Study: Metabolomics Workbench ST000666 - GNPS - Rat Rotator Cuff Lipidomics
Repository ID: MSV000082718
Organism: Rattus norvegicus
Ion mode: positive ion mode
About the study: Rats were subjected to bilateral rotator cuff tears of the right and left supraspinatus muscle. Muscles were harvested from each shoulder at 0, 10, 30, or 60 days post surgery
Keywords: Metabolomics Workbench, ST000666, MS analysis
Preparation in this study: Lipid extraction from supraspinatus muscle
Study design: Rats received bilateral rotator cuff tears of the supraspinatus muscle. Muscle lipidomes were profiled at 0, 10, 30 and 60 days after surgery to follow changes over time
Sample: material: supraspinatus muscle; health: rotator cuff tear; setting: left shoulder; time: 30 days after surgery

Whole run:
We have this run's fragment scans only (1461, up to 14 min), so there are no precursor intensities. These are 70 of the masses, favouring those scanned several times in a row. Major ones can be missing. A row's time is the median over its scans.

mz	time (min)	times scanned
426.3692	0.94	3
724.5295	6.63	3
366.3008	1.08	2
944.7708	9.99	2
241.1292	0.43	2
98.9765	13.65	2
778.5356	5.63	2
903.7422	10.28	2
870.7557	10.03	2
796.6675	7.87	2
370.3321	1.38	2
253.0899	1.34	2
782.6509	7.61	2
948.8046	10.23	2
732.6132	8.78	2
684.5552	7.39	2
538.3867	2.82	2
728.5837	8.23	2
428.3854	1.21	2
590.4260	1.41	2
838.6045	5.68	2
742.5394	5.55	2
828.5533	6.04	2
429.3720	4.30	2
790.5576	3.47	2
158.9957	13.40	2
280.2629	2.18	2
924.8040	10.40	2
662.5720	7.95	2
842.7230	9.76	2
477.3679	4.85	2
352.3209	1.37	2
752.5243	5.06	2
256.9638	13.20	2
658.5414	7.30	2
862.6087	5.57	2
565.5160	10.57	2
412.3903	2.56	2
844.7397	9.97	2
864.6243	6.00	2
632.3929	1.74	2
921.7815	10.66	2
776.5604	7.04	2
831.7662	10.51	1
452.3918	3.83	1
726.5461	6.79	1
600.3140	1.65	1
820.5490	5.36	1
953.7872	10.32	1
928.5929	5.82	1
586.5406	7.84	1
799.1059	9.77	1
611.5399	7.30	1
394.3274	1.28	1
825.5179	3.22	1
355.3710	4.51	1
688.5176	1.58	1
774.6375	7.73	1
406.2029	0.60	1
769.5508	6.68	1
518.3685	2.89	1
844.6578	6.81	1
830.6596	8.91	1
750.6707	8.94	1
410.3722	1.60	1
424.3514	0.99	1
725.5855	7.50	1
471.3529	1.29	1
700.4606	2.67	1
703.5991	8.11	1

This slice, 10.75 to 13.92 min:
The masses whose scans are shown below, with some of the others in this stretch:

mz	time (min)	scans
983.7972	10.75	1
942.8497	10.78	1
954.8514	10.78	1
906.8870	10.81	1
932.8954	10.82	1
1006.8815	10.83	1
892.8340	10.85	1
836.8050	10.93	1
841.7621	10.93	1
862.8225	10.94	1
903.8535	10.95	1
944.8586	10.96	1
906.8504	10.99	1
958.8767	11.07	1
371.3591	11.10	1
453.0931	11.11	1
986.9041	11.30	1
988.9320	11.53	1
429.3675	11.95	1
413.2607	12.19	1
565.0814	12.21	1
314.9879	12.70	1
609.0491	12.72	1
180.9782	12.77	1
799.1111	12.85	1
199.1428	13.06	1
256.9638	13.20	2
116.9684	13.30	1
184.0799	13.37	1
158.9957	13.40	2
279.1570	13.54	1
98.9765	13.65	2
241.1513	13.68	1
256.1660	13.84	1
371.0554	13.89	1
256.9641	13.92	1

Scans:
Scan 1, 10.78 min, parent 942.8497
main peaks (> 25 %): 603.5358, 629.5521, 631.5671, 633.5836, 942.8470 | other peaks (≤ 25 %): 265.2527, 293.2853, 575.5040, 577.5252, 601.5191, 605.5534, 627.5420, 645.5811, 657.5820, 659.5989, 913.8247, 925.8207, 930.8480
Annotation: Lipid: TG 57:4 (C60H108O6, [M+NH4]+).
Annotated peaks: 575.5040 C37H67O4+; 601.5191 C39H69O4+; 603.5358 C39H71O4+; 605.5534 C39H73O4+; 629.5521 C41H73O4+; 631.5671 C41H75O4+; 633.5836 C41H77O4+; 657.5820 C43H77O4+; 942.8470 C60H112NO6+ (precursor)

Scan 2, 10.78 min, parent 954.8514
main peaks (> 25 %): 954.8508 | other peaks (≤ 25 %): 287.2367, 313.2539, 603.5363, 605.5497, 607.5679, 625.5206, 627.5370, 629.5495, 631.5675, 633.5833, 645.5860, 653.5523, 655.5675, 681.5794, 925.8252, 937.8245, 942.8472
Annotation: The ion is C61H112NO6+.
Annotated peaks: 287.2367 C20H31O+; 313.2539 C22H33O+; 603.5363 C39H71O4+; 605.5497 C39H73O4+; 607.5679 C39H75O4+; 625.5206 C41H69O4+; 627.5370 C41H71O4+; 629.5495 C41H73O4+; 631.5675 C41H75O4+; 633.5833 C41H77O4+; 653.5523 C43H73O4+; 655.5675 C43H75O4+; 681.5794 C45H77O4+; 925.8252 C60H109O6+; 937.8245 C61H109O6+; 954.8508 C61H112NO6+ (precursor)

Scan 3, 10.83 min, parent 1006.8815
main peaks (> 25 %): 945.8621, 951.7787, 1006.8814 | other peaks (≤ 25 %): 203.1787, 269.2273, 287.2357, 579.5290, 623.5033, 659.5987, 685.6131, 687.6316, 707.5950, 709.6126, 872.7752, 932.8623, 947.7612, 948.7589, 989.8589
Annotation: triacylglycerol; TG 62:7; C65H112O6; [M+NH4]+.
Annotated peaks: 623.5033 C41H67O4+; 685.6131 C45H81O4+; 709.6126 C47H81O4+; 945.8621 C64H113O4+; 989.8589 C65H113O6+; 1006.8814 C65H116NO6+ (precursor)

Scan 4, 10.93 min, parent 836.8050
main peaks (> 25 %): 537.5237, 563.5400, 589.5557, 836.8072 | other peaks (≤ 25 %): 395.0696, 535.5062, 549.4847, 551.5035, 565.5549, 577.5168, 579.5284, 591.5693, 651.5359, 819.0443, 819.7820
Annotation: Best ion formula, uncertain: C53H106NO5+.
Annotated peaks: 537.5237 C35H69O3+; 551.5035 C35H67O4+; 563.5400 C37H71O3+; 565.5549 C37H73O3+; 591.5693 C39H75O3+; 819.7820 C53H103O5+; 836.8072 C53H106NO5+ (precursor)

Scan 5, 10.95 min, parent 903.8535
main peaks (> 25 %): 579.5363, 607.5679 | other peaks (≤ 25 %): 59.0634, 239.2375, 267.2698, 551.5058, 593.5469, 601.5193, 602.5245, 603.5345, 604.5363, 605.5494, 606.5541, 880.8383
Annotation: Best ion formula, uncertain: C57H111N2O5+. Another ion of the same compound would help confirm this.
Annotated peaks: 551.5058 C35H67O4+; 579.5363 C37H71O4+; 603.5345 C39H71O4+; 607.5679 C39H75O4+

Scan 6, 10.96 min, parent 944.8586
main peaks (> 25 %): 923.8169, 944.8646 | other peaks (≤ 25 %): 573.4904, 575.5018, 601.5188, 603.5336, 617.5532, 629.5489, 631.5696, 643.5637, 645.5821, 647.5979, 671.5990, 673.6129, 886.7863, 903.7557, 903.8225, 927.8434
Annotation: The ion is C60H114NO6+.

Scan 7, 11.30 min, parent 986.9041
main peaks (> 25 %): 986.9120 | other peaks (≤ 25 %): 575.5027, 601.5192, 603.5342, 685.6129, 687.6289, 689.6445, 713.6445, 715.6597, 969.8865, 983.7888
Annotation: Best ion formula, uncertain: C63H118NO6+.

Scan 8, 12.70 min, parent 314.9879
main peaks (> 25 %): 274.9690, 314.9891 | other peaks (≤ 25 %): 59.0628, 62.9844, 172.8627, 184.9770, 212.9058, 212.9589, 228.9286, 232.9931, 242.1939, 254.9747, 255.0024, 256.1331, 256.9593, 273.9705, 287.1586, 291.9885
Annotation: Likely inorganic or metal-containing ion.

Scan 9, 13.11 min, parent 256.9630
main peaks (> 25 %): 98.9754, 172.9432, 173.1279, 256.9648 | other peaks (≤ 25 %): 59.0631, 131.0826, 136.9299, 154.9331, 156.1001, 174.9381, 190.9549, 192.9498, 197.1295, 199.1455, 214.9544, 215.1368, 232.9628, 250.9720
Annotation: Likely inorganic or metal-containing ion. This scan alone may not settle the call.

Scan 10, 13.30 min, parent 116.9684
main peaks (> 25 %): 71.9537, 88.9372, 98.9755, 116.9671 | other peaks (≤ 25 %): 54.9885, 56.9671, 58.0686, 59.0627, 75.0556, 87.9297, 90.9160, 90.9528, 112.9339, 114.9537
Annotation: Likely inorganic or metal-containing ion.

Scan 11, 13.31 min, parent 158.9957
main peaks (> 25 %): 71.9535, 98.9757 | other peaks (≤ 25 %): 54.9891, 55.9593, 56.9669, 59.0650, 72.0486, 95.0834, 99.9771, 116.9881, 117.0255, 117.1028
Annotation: Likely inorganic or metal-containing ion.

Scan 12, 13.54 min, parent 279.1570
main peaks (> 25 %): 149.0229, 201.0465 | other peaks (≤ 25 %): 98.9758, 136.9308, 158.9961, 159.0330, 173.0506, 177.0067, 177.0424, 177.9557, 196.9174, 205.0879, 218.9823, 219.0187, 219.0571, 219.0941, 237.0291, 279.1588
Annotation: Likely calcium adduct ion: CaC10H27N2O4+.

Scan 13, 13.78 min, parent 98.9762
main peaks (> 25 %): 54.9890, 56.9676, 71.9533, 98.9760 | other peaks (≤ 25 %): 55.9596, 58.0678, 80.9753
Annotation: Likely inorganic or metal-containing ion.

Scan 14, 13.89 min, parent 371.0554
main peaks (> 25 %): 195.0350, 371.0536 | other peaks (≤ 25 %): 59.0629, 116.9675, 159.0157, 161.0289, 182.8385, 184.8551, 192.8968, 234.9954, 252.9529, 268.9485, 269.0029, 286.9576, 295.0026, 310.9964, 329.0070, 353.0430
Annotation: Formula candidates: C14H15N2O8S+, score 0.47. Mass differences fit C3H6 to 329.0070.

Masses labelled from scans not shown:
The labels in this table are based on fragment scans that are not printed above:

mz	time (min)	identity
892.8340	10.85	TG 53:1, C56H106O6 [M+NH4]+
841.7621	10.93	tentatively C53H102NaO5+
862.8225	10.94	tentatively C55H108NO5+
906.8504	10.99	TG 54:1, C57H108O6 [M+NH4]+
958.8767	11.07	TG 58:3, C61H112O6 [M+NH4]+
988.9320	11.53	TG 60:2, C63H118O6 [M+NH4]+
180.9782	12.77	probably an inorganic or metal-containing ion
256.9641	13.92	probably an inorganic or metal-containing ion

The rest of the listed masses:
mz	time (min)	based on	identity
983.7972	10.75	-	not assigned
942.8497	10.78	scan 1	TG 57:4, C60H108O6 [M+NH4]+
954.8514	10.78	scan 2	C61H112NO6+
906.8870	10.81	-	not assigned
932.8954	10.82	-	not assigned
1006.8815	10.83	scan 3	TG 62:7, C65H112O6 [M+NH4]+
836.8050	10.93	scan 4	tentatively C53H106NO5+
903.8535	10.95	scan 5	tentatively C57H111N2O5+
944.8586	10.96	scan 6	probably C60H114NO6+
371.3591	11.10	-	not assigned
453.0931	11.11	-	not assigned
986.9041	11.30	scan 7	perhaps an isotope peak of C63H118NO6+
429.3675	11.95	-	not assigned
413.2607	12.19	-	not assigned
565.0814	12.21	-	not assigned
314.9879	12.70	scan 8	probably an inorganic or metal-containing ion
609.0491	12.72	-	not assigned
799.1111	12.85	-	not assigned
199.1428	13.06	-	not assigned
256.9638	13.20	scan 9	probably an inorganic or metal-containing ion
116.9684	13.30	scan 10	probably an inorganic or metal-containing ion
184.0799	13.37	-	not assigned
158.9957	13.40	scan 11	probably an inorganic or metal-containing ion
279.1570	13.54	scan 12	probably a calcium adduct ion
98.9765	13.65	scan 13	probably an inorganic or metal-containing ion
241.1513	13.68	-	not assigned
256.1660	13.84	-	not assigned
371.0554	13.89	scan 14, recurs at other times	not assigned (perhaps background, or a peak's tail)